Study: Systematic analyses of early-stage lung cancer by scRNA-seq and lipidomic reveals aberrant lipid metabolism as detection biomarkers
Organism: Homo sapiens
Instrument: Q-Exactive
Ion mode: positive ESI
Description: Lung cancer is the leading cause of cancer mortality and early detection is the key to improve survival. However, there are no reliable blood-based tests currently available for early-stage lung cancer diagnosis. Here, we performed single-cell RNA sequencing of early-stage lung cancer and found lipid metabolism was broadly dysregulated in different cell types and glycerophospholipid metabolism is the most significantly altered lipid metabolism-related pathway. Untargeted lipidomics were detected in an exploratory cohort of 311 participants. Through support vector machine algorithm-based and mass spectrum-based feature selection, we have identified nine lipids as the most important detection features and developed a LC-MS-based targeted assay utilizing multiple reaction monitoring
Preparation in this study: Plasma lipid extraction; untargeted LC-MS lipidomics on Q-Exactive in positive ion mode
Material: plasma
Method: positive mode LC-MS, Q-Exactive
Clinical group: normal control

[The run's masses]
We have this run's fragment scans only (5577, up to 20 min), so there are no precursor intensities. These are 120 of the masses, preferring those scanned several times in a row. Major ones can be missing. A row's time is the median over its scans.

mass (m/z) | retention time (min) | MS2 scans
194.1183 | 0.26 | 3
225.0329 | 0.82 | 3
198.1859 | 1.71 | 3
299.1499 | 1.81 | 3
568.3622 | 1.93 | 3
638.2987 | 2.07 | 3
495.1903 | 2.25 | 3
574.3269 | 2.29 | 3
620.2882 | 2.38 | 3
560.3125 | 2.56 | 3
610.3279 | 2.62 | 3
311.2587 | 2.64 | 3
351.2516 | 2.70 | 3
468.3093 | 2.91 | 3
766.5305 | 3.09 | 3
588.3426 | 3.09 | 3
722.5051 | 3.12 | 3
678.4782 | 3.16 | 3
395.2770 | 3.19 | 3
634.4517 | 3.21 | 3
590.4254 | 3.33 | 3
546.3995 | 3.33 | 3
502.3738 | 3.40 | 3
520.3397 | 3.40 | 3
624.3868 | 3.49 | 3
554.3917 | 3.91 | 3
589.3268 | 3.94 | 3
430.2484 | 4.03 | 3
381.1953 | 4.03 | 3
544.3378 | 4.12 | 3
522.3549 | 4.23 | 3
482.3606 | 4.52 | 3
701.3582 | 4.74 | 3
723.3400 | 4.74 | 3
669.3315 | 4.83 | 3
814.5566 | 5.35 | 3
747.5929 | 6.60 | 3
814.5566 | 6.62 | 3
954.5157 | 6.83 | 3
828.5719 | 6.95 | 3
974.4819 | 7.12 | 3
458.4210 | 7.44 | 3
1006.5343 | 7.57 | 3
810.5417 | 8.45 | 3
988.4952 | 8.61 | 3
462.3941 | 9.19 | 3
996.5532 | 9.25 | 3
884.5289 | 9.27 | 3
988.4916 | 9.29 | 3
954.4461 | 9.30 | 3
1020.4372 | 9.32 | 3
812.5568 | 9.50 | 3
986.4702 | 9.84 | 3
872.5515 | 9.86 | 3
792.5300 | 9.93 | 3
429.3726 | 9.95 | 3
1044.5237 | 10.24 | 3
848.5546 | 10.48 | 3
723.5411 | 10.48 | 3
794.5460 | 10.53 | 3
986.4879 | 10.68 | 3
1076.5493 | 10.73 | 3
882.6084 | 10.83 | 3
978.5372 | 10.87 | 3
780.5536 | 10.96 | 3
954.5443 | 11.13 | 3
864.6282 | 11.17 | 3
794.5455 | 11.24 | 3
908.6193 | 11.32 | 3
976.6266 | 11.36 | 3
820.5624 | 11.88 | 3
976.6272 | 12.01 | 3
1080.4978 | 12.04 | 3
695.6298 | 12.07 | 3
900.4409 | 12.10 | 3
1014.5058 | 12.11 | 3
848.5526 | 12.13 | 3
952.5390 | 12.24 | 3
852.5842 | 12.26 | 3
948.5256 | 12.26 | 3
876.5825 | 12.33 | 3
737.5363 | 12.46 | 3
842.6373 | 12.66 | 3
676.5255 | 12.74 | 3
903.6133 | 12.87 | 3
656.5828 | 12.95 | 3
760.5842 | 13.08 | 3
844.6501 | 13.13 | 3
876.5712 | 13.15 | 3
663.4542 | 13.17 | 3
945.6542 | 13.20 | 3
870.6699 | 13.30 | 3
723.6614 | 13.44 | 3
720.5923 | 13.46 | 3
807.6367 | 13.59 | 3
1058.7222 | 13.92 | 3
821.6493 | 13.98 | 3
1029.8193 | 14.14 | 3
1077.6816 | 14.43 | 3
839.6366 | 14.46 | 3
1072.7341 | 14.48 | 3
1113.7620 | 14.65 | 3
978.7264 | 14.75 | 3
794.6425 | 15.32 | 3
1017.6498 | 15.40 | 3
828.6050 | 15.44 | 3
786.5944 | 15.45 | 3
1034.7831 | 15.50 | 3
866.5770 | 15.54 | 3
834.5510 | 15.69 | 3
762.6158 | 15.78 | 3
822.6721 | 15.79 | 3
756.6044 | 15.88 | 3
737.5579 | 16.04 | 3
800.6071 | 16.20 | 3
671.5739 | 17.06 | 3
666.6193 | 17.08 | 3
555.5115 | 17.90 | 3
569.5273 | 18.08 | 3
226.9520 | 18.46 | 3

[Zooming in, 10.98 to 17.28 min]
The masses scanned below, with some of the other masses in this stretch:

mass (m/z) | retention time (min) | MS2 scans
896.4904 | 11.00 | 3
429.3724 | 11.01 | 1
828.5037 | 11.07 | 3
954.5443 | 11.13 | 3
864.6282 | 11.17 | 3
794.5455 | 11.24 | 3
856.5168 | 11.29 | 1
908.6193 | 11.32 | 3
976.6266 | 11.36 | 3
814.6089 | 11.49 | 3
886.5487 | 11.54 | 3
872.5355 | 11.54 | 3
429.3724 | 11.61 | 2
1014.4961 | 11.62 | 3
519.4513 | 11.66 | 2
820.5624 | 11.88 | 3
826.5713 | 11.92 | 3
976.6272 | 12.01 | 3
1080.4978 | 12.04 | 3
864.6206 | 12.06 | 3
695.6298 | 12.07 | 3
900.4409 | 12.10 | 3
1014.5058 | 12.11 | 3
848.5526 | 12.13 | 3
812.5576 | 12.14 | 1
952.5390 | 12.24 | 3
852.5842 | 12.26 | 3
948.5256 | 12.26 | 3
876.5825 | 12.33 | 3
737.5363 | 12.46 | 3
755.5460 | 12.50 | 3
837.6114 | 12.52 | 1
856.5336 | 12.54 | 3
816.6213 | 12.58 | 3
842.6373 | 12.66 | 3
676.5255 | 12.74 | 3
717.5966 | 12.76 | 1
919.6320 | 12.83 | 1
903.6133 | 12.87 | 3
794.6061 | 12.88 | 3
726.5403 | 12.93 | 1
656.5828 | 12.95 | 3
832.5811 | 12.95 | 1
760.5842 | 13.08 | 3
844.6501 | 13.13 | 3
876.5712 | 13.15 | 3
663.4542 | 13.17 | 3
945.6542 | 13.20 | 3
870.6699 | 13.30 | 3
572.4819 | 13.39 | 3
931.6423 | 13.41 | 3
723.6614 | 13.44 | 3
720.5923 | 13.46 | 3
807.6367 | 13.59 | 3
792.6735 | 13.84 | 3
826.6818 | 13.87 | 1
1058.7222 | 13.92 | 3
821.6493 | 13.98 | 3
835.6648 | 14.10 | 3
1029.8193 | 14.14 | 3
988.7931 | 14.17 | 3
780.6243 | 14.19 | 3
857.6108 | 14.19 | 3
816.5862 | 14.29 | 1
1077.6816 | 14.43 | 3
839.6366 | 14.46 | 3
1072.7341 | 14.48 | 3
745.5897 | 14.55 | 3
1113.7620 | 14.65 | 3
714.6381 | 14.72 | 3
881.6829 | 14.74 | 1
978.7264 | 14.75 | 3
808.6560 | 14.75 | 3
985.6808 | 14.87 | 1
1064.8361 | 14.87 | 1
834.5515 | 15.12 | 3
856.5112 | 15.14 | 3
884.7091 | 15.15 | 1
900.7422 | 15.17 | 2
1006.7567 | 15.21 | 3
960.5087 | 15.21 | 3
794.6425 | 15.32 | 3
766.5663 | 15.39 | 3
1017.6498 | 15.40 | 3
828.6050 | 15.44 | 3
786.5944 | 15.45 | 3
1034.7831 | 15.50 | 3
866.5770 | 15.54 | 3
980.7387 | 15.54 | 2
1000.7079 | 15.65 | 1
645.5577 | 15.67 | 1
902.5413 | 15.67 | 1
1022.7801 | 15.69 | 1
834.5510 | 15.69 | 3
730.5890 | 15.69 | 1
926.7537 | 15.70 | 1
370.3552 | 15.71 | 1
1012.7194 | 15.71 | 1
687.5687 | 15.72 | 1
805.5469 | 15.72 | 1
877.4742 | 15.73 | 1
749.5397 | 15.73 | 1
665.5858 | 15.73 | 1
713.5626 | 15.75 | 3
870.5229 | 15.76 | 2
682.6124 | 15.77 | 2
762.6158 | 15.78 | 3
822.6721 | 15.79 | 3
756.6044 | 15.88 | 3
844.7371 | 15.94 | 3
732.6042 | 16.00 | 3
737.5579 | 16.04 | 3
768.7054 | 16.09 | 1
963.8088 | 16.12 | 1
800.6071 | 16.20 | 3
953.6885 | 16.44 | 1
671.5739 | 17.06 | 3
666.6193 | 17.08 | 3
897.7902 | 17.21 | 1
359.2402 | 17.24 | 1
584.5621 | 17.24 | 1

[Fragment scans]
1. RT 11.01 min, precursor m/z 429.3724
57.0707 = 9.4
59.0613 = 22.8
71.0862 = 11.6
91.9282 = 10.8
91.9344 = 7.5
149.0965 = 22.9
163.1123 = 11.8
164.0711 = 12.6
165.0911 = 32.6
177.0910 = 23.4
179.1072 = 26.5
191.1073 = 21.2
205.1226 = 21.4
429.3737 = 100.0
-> Ion formula probably C29H49O2+. (p = 0.67).
Peak assignments:
  57.0707 C4H9+
  71.0862 C5H11+
  149.0965 C10H13O+
  163.1123 C11H15O+
  165.0911 C10H13O2+
  177.0910 C11H13O2+
  179.1072 C11H15O2+
  191.1073 C12H15O2+
  205.1226 C13H17O2+
  429.3737 precursor
Ranked candidates:
  Cc1c(C)c2c(c(C)c1O)C=CC(C)(CCCC(C)CCCC(C)CCCC(C)C)O2 as [M+H]+, p=25%
  Tocopherylquinone, CC1=C(C)C(=O)C(CCC(C)(O)CCCC(C)CCCC(C)CCCC(C)C)=C(C)C1=O as [M+H-H2O]+, p=8%
  CC(=CCC1=C(C)C(=O)C(C)=C(C)C1=O)CCCC(C)CCCC(C)CCCC(C)C as [M+H]+, p=5%
  Cc1c(C)c2c(c(C)c1O)CCC(C)(CCCC(C)CCCC(C)CCC1CC1C)O2 as [M+H]+, p=3%
  other, p=59%

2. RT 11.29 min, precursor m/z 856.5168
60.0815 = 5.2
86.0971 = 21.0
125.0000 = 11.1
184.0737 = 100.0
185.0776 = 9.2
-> Small ions: 86.0971 C5H12N+, 60.0815 C3H10N+.

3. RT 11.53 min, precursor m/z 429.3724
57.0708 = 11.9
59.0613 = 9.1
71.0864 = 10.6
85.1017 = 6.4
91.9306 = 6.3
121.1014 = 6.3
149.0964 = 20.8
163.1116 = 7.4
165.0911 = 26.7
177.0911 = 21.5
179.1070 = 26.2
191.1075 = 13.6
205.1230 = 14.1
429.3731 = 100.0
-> Ion formula probably C29H49O2+. (p = 0.89). Class: Prenol lipids.
Peak assignments:
  57.0708 C4H9+
  71.0864 C5H11+
  85.1017 C6H13+
  121.1014 C9H13+
  149.0964 C10H13O+
  163.1116 C11H15O+
  165.0911 C10H13O2+
  177.0911 C11H13O2+
  179.1070 C11H15O2+
  191.1075 C12H15O2+
  205.1230 C13H17O2+
  429.3731 precursor
Ranked candidates:
  Cc1c(C)c2c(c(C)c1O)C=CC(C)(CCCC(C)CCCC(C)CCCC(C)C)O2 as [M+H]+, p=13%
  Tocopherylquinone, CC1=C(C)C(=O)C(CCC(C)(O)CCCC(C)CCCC(C)CCCC(C)C)=C(C)C1=O as [M+H-H2O]+, p=9%
  Cc1c(O)c(C)c2c(c1CO)OC(C)(CCCC(C)CCCC(C)CCCC(C)C)CC2 as [M+H-H2O]+, p=5%
  CC(=CCC1=C(C)C(=O)C(C)=C(C)C1=O)CCCC(C)CCCC(C)CCCC(C)C as [M+H]+, p=5%
  CC1=C(C)C2=C(CCC(C)(CCCC(C)CCCC(C)CCCC(C)C)O2)C(C)(O)C1=O as [M+H-H2O]+, p=4%
  other, p=64%

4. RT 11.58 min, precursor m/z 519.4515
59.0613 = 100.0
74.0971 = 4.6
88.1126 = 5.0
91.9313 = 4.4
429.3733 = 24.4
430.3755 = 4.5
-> Candidate ion formulas, none certain: C32H59N2O3+ 0.83. The first would be C32H58N2O3 as [M+H]+. If C32H59N2O3+: peaks explained: 429.3733 C29H49O2+, 88.1126 C5H14N+, 74.0971 C4H12N+, 59.0613 C2H7N2+.

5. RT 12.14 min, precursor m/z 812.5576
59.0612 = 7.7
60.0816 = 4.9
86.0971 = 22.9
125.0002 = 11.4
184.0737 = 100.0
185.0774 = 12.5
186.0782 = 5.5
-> Composition C46H80NNaO7P+; not identified further. (p = 0.95). Class: Glycerophospholipids. Another ion of the same compound would help confirm this.
Peak assignments:
  60.0816 C3H10N+
  86.0971 C5H12N+

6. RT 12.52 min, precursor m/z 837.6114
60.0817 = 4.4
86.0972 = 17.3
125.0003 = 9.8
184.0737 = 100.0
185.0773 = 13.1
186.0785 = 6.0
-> Ion formula probably C47H86N2O8P+.
Peak assignments:
  60.0817 C3H10N+
  86.0972 C5H12N+
  125.0003 C2H6O4P+

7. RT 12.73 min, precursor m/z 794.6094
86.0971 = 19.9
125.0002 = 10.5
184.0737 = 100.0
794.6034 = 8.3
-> C46H85NO7P+; most likely C46H84NO7P as [M+H]+. No structure assigned. (p = 0.96). Class: Glycerophospholipids.
Peak assignments:
  86.0971 C5H12N+
  125.0002 C2H6O4P+
  794.6034 precursor

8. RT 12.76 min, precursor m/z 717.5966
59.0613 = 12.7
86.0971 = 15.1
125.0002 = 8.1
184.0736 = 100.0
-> Small ions: 86.0971 C5H12N+, 59.0613 C2H7N2+.

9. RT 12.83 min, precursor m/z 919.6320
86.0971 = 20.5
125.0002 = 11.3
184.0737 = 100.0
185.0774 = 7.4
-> Ion formula probably C48H90N2O12P+. The selected precursor is its M+2 isotope peak. (p = 0.79)

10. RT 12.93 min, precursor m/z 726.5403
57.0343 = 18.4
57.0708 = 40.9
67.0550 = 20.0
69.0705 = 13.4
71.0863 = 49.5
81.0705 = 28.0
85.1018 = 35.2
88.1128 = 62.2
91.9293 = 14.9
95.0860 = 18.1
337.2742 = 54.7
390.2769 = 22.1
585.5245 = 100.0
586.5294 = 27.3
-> Composition C41H77NO7P+; not identified further. (p = 0.96).
Peak assignments:
  57.0343 C3H5O+
  57.0708 C4H9+
  67.0550 C5H7+
  69.0705 C5H9+
  71.0863 C5H11+
  81.0705 C6H9+
  85.1018 C6H13+
  88.1128 C5H14N+
  95.0860 C7H11+
  337.2742 C21H37O3+
  390.2769 C20H41NO4P+
  585.5245 C39H69O3+

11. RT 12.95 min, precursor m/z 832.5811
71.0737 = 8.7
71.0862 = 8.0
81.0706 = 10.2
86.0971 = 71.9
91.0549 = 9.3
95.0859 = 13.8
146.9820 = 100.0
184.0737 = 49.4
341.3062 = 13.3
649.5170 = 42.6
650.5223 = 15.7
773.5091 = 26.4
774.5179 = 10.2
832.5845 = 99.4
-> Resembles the [M+Na]+ spectrum of PC 36:4 (m/z 804.5514); the precursor differs by +C2H4. Ion C46H84NNaO8P+, neutral C46H84NO8P. The link is tentative.
Peak assignments:
  71.0862 C5H11+
  81.0706 C6H9+
  86.0971 C5H12N+
  91.0549 C7H7+
  95.0859 C7H11+
  146.9820 C2H5NaO4P+
  341.3062 C21H41O3+
  773.5091 C43H75NaO8P+ loss of C3H9N
  832.5845 precursor

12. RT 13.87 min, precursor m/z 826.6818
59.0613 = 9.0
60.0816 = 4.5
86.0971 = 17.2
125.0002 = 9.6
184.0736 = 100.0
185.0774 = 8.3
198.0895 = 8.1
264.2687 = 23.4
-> Small ions: 86.0971 C5H12N+, 59.0613 C2H7N2+.

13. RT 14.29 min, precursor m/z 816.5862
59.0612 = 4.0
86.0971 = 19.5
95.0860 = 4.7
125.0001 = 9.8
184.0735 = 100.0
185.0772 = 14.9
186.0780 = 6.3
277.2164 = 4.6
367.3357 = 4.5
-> Level 3: PC O-40:8 | C48H82NO7P | [M+H]+. Only the total of carbons and double bonds is known.
Peak assignments:
  86.0971 C5H12N+
  95.0860 C7H11+
  125.0001 C2H6O4P+
  277.2164 C18H29O2+
  367.3357 C27H43+

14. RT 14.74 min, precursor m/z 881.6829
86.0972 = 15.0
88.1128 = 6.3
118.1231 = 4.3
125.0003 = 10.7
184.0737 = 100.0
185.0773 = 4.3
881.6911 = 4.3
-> Small ions: 88.1128 C5H14N+, 86.0972 C5H12N+.

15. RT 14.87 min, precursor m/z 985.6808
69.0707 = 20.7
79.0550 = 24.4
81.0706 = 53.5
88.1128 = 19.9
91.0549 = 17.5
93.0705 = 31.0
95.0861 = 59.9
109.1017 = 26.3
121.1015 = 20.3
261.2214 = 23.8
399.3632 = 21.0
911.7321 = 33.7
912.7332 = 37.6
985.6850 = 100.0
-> Small ions: 121.1015 C9H13+, 109.1017 C8H13+, 95.0861 C7H11+, 93.0705 C7H9+, 91.0549 C7H7+, 88.1128 C5H14N+, 81.0706 C6H9+, 79.0550 C6H7+, 69.0707 C5H9+.

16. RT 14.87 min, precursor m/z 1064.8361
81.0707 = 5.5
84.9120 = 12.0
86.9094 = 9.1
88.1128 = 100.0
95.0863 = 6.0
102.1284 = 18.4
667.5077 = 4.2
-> Small ions: 102.1284 C6H16N+, 95.0863 C7H11+, 88.1128 C5H14N+, 81.0707 C6H9+.

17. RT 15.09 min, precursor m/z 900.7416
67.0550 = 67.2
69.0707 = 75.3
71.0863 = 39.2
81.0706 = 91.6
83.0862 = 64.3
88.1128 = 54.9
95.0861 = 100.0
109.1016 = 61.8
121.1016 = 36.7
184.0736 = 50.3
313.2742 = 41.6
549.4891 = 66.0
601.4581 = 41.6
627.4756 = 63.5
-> Level 3: PC 44:1 | C52H102NO8P | [M+H]+.
Peak assignments:
  67.0550 C5H7+
  69.0707 C5H9+
  71.0863 C5H11+
  81.0706 C6H9+
  83.0862 C6H11+
  88.1128 C5H14N+
  95.0861 C7H11+
  109.1016 C8H13+
  121.1016 C9H13+
  313.2742 C19H37O3+
  549.4891 C35H65O4+
  627.4756 C36H68O6P+

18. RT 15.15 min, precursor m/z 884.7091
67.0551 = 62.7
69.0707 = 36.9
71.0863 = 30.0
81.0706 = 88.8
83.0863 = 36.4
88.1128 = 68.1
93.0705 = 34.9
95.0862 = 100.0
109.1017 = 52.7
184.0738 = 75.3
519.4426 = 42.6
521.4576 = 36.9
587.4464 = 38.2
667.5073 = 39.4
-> The ion is best explained as C51H99NO8P+.
Peak assignments:
  67.0551 C5H7+
  69.0707 C5H9+
  71.0863 C5H11+
  81.0706 C6H9+
  83.0863 C6H11+
  88.1128 C5H14N+
  93.0705 C7H9+
  95.0862 C7H11+
  109.1017 C8H13+
  519.4426 C33H59O4+
  521.4576 C33H61O4+
  587.4464 C33H64O6P+
  667.5073 C39H72O6P+

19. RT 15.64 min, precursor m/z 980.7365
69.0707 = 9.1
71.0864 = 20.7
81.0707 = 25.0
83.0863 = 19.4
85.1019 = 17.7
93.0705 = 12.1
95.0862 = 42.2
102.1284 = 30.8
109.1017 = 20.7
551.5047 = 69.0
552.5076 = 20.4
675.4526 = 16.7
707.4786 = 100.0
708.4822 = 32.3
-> Small ions: 109.1017 C8H13+, 102.1284 C6H16N+, 95.0862 C7H11+, 93.0705 C7H9+, 85.1019 C6H13+, 83.0863 C6H11+, 81.0707 C6H9+, 71.0864 C5H11+, 69.0707 C5H9+.

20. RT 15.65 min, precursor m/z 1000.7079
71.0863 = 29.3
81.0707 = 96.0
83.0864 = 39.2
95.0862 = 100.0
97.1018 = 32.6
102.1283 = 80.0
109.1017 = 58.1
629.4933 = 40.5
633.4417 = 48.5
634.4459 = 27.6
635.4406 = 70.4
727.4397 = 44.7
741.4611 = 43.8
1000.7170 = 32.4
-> Small ions: 109.1017 C8H13+, 102.1283 C6H16N+, 97.1018 C7H13+, 95.0862 C7H11+, 83.0864 C6H11+, 81.0707 C6H9+, 71.0863 C5H11+.

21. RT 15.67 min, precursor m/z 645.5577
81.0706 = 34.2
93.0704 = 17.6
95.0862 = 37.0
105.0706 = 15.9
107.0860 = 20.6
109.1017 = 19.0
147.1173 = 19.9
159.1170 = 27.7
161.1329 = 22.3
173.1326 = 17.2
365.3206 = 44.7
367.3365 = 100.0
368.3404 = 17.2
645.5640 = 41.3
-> A weak lead: CE 18:4, C45H72O2, [M+H]+. (p = 0.59).
Peak assignments:
  81.0706 C6H9+
  93.0704 C7H9+
  95.0862 C7H11+
  105.0706 C8H9+
  107.0860 C8H11+
  109.1017 C8H13+
  147.1173 C11H15+
  159.1170 C12H15+
  161.1329 C12H17+
  173.1326 C13H17+
  365.3206 C27H41+
  367.3365 C27H43+
  645.5640 precursor

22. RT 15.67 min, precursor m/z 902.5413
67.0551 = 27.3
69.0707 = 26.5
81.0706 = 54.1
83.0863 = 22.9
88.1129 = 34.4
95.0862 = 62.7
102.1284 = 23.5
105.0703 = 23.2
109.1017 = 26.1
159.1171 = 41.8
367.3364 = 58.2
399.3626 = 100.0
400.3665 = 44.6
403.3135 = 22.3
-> Small ions: 159.1171 C12H15+, 109.1017 C8H13+, 105.0703 C8H9+, 102.1284 C6H16N+, 95.0862 C7H11+, 88.1129 C5H14N+, 83.0863 C6H11+, 81.0706 C6H9+, 69.0707 C5H9+, 67.0551 C5H7+.

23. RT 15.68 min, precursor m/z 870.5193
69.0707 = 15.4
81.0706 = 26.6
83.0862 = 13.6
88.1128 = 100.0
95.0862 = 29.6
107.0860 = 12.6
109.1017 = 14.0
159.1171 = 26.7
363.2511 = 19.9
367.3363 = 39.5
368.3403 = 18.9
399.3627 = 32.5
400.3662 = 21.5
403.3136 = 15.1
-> Small ions: 159.1171 C12H15+, 109.1017 C8H13+, 107.0860 C8H11+, 95.0862 C7H11+, 88.1128 C5H14N+, 83.0862 C6H11+, 81.0706 C6H9+, 69.0707 C5H9+.

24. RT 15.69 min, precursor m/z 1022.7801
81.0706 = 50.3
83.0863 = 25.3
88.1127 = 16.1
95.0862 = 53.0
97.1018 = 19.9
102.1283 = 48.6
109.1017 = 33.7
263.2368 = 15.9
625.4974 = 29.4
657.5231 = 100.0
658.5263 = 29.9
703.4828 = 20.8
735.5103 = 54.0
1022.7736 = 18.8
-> Small ions: 109.1017 C8H13+, 102.1283 C6H16N+, 97.1018 C7H13+, 95.0862 C7H11+, 88.1127 C5H14N+, 83.0863 C6H11+, 81.0706 C6H9+.

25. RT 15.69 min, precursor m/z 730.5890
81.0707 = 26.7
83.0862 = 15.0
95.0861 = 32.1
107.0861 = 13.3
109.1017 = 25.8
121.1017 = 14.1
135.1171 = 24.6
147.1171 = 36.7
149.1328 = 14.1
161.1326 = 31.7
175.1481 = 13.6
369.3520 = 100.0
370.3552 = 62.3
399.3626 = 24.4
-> Small ions: 149.1328 C11H17+, 147.1171 C11H15+, 135.1171 C10H15+, 121.1017 C9H13+, 109.1017 C8H13+, 107.0861 C8H11+, 95.0861 C7H11+, 83.0862 C6H11+, 81.0707 C6H9+.

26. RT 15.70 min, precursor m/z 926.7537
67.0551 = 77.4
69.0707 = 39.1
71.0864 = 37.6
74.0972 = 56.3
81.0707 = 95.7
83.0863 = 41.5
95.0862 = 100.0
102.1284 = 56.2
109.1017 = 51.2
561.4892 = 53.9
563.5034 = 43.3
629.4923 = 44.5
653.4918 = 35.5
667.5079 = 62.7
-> Ion formula probably C61H100NO5+. Another ion of the same compound would help confirm this. (p = 0.80).
Peak assignments:
  67.0551 C5H7+
  69.0707 C5H9+
  71.0864 C5H11+
  74.0972 C4H12N+
  81.0707 C6H9+
  83.0863 C6H11+
  95.0862 C7H11+
  102.1284 C6H16N+
  109.1017 C8H13+
  561.4892 C36H65O4+
  563.5034 C36H67O4+
  629.4923 C43H65O3+
  653.4918 C45H65O3+
  667.5079 C46H67O3+

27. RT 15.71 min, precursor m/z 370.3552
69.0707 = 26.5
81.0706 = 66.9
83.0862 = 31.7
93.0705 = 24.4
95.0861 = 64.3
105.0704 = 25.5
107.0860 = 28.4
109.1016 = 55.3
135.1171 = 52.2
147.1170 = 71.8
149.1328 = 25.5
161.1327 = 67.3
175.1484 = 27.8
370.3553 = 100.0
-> Composition C27H45+; not identified further. The selected precursor is its M+1 isotope peak. (p = 0.97)

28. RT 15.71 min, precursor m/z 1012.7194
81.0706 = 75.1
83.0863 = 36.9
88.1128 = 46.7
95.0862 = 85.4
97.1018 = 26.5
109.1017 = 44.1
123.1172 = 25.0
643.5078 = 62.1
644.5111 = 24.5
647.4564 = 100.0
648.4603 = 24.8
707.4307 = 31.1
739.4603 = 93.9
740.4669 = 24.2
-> Small ions: 123.1172 C9H15+, 109.1017 C8H13+, 97.1018 C7H13+, 95.0862 C7H11+, 88.1128 C5H14N+, 83.0863 C6H11+, 81.0706 C6H9+.

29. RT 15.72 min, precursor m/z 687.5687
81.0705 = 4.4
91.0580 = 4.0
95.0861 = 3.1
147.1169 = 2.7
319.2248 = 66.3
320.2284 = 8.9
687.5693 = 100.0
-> Probably CE 18:2;O, C45H76O3, as [M+Na]+. (p = 0.79).
Peak assignments:
  81.0705 C6H9+
  95.0861 C7H11+
  147.1169 C11H15+
  319.2248 C18H32NaO3+
  687.5693 precursor

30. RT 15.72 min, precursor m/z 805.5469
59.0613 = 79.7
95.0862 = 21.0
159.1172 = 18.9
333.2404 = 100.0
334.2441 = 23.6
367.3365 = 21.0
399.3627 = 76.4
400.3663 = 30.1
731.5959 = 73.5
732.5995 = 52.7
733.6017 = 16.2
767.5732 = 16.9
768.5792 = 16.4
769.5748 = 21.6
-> Neutral losses: HCl to 769.5748. Small ions: 159.1172 C12H15+, 95.0862 C7H11+, 59.0613 C2H7N2+.

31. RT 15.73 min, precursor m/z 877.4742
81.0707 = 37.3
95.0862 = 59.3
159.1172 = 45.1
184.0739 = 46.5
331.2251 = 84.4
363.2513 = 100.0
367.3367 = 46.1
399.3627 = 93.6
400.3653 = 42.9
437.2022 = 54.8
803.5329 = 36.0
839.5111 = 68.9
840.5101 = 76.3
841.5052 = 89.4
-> Neutral losses: HCl to 841.5052. Small ions: 159.1172 C12H15+, 95.0862 C7H11+, 81.0707 C6H9+.

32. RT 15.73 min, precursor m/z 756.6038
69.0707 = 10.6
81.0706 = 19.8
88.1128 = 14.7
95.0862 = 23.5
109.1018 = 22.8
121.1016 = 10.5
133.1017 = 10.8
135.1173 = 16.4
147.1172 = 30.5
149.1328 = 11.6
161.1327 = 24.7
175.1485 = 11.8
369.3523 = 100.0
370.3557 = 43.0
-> Small ions: 161.1327 C12H17+, 149.1328 C11H17+, 147.1172 C11H15+, 135.1173 C10H15+, 133.1017 C10H13+, 121.1016 C9H13+, 109.1018 C8H13+, 95.0862 C7H11+, 88.1128 C5H14N+, 81.0706 C6H9+, 69.0707 C5H9+.

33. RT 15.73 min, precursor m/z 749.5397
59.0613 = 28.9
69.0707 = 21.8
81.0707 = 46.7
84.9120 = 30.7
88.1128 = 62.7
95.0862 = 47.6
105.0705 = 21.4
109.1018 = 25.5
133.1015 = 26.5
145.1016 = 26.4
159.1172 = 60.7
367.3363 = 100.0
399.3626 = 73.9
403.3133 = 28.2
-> Small ions: 159.1172 C12H15+, 145.1016 C11H13+, 133.1015 C10H13+, 109.1018 C8H13+, 105.0705 C8H9+, 95.0862 C7H11+, 88.1128 C5H14N+, 81.0707 C6H9+, 69.0707 C5H9+, 59.0613 C2H7N2+.

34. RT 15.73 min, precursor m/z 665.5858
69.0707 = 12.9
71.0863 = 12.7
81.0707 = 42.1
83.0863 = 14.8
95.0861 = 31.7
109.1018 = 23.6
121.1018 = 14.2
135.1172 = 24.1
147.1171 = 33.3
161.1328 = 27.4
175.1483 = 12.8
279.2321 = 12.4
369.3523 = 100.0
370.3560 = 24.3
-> Appears at about the same time as scan 29, and the two masses fit one molecule, C45H76O3, as [M+Na]+ there and [M+H]+ here. That would make the ion C45H77O3+.
Peak assignments:
  69.0707 C5H9+
  71.0863 C5H11+
  81.0707 C6H9+
  83.0863 C6H11+
  95.0861 C7H11+
  109.1018 C8H13+
  121.1018 C9H13+
  135.1172 C10H15+
  147.1171 C11H15+
  161.1328 C12H17+
  175.1483 C13H19+
  279.2321 C18H31O2+
  369.3523 C27H45+

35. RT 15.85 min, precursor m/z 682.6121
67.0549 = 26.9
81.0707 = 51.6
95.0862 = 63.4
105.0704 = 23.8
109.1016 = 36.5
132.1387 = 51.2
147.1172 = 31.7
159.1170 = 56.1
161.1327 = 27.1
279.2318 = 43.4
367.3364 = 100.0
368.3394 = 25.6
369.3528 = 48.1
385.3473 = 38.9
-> Appears at about the same time as scan 29, and the two masses fit one molecule, C45H76O3, as [M+Na]+ there and [M+NH4]+ here. So this ion is probably C45H80NO3+.
Peak assignments:
  67.0549 C5H7+
  81.0707 C6H9+
  95.0862 C7H11+
  105.0704 C8H9+
  109.1016 C8H13+
  147.1172 C11H15+
  159.1170 C12H15+
  161.1327 C12H17+
  279.2318 C18H31O2+
  367.3364 C27H43+
  369.3528 C27H45+
  385.3473 C27H45O+

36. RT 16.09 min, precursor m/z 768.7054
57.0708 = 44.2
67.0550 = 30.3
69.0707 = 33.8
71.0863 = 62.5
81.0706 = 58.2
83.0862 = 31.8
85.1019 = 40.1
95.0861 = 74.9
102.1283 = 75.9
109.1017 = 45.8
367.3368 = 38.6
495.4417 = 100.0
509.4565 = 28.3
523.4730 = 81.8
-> Composition C47H94NO6+; not identified further. (p = 0.98).
Peak assignments:
  57.0708 C4H9+
  67.0550 C5H7+
  69.0707 C5H9+
  71.0863 C5H11+
  81.0706 C6H9+
  83.0862 C6H11+
  85.1019 C6H13+
  95.0861 C7H11+
  109.1017 C8H13+
  367.3368 C27H43+
  495.4417 C31H59O4+
  509.4565 C32H61O4+
  523.4730 C33H63O4+

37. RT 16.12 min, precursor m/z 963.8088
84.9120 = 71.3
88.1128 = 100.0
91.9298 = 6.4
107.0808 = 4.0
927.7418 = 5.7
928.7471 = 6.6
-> Composition C61H107N2O6+; not identified further. Another ion of the same compound would help confirm this. (p = 0.93).
Peak assignments:
  88.1128 C5H14N+

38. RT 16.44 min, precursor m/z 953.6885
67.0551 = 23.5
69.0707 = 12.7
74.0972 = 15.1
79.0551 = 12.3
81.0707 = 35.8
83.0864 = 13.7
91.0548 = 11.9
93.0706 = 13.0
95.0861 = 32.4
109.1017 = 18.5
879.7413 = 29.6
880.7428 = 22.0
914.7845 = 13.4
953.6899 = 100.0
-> Small ions: 109.1017 C8H13+, 95.0861 C7H11+, 93.0706 C7H9+, 91.0548 C7H7+, 83.0864 C6H11+, 81.0707 C6H9+, 79.0551 C6H7+, 74.0972 C4H12N+, 69.0707 C5H9+, 67.0551 C5H7+.

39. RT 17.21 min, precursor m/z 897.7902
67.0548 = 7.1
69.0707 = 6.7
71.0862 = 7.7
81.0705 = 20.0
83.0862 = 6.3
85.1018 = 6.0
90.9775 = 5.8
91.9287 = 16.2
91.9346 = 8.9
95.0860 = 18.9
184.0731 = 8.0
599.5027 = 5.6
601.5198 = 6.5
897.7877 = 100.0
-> Small ions: 95.0860 C7H11+, 85.1018 C6H13+, 83.0862 C6H11+, 81.0705 C6H9+, 71.0862 C5H11+, 69.0707 C5H9+, 67.0548 C5H7+.

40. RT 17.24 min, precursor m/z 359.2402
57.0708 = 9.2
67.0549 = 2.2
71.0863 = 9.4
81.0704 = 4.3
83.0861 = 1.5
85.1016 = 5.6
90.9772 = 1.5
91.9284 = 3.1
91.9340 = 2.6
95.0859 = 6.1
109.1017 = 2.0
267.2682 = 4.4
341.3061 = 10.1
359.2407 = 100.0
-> C17H36NaO6+; most likely C17H36O6 as [M+Na]+. No structure assigned. Another ion of the same compound would help confirm this. (p = 0.88).
Peak assignments:
  57.0708 C4H9+
  67.0549 C5H7+
  71.0863 C5H11+
  81.0704 C6H9+
  83.0861 C6H11+
  85.1016 C6H13+
  95.0859 C7H11+
  109.1017 C8H13+
  359.2407 precursor

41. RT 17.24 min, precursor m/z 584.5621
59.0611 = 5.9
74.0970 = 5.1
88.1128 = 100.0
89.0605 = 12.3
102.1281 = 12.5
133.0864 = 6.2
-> Ion formula probably C36H74NO4+. The call may need more than this one scan. (p = 0.61).
Peak assignments:
  74.0970 C4H12N+
  88.1128 C5H14N+
  102.1281 C6H16N+

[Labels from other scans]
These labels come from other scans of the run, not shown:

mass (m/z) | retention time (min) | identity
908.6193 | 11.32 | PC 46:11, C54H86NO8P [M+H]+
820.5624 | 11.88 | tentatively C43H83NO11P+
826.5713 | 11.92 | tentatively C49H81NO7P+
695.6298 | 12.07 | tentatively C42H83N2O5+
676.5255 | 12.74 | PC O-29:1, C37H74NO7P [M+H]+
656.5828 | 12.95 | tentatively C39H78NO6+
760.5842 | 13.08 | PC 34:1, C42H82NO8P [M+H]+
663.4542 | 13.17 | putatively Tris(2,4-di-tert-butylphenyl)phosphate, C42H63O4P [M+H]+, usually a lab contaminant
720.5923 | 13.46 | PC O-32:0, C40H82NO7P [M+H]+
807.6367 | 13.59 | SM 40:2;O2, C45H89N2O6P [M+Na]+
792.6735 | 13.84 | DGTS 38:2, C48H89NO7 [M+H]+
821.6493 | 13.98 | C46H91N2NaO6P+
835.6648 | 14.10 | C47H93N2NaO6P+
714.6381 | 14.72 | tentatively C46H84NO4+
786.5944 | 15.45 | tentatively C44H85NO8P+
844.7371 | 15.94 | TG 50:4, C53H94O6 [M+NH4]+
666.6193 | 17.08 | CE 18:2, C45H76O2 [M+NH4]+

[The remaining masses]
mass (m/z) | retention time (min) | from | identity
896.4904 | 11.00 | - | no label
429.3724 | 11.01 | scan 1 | tentatively C29H49O2+
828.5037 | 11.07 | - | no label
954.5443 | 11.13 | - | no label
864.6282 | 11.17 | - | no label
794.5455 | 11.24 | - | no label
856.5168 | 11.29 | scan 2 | no label
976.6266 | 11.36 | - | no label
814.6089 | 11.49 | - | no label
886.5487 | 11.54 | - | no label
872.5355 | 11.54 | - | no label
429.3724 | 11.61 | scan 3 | tentatively C29H49O2+
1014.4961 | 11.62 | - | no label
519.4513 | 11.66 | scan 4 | no label
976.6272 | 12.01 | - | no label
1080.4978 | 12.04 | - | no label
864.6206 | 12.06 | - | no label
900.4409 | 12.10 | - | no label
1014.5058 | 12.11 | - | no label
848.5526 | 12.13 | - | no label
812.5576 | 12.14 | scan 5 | probably C46H80NNaO7P+
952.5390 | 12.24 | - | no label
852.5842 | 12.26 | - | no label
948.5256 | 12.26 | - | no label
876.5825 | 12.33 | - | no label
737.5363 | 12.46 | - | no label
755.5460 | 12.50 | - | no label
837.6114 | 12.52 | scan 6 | tentatively C47H86N2O8P+
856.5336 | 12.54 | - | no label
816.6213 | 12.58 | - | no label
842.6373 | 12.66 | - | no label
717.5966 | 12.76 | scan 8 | no label
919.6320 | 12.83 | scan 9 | perhaps an isotope peak of C48H90N2O12P+
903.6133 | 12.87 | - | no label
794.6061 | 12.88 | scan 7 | probably C46H84NO7P [M+H]+
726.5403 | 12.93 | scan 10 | C41H77NO7P+
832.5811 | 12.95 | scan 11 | probably C46H84NO8P [M+Na]+
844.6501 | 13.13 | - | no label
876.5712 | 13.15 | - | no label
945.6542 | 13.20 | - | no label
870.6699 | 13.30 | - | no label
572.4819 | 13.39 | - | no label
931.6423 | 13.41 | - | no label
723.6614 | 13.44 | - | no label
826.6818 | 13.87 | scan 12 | no label
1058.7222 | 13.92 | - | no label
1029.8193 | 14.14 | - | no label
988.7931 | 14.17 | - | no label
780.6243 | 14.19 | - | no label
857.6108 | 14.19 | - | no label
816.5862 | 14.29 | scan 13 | PC O-40:8, C48H82NO7P [M+H]+
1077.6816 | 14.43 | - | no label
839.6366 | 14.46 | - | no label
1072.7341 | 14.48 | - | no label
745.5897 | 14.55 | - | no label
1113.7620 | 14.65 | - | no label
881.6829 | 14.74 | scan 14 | no label
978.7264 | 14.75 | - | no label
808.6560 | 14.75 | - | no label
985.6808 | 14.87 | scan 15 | no label
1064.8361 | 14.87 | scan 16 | no label
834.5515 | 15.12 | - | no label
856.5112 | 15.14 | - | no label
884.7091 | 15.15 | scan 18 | C51H99NO8P+
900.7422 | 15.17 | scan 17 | PC 44:1, C52H102NO8P [M+H]+
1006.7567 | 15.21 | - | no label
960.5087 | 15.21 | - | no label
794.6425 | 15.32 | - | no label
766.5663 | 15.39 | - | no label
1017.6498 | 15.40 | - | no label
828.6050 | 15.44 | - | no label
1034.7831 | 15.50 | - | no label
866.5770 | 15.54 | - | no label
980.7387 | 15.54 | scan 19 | no label
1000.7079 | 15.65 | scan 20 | no label
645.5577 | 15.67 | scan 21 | tentatively CE 18:4, C45H72O2 [M+H]+
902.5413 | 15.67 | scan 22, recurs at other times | no label (perhaps background, or a peak's tail)
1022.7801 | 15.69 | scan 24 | no label
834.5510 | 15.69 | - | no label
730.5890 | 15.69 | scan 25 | no label
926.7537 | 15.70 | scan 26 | tentatively C61H100NO5+
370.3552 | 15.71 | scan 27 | perhaps an isotope peak of C27H45+
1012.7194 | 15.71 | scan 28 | no label
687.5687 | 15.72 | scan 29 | likely CE 18:2;O, C45H76O3 [M+Na]+
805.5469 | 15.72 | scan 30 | no label
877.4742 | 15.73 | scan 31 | no label
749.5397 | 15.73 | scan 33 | no label
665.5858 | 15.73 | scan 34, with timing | probably [M+H]+ of the molecule that gives 687.5687 (likely CE 18:2;O)
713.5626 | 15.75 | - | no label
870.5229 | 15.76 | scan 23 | no label
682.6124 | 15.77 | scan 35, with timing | probably [M+NH4]+ of the molecule that gives 687.5687 (likely CE 18:2;O)
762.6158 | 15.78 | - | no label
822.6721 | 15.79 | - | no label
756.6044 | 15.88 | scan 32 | no label
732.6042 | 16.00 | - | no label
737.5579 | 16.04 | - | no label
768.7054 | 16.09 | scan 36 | C47H94NO6+
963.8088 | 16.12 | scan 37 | probably C61H107N2O6+
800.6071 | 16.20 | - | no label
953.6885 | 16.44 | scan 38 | no label
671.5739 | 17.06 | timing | probably [M+Na]+ of the molecule that gives 666.6193 (CE 18:2)
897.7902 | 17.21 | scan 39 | no label
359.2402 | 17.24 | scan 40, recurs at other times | probably C17H36O6 [M+Na]+ (perhaps background, or a peak's tail)
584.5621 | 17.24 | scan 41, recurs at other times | tentatively C36H74NO4+ (perhaps background, or a peak's tail)

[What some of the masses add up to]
- At 15.72 min, 3 masses probably come from one molecule, likely CE 18:2;O (C45H76O3): 687.5687 [M+Na]+, 665.5858 [M+H]+ and 682.6124 [M+NH4]+.
- At 17.08 min, 2 masses probably come from one molecule, CE 18:2 (C45H76O2): 666.6193 [M+NH4]+ and 671.5739 [M+Na]+.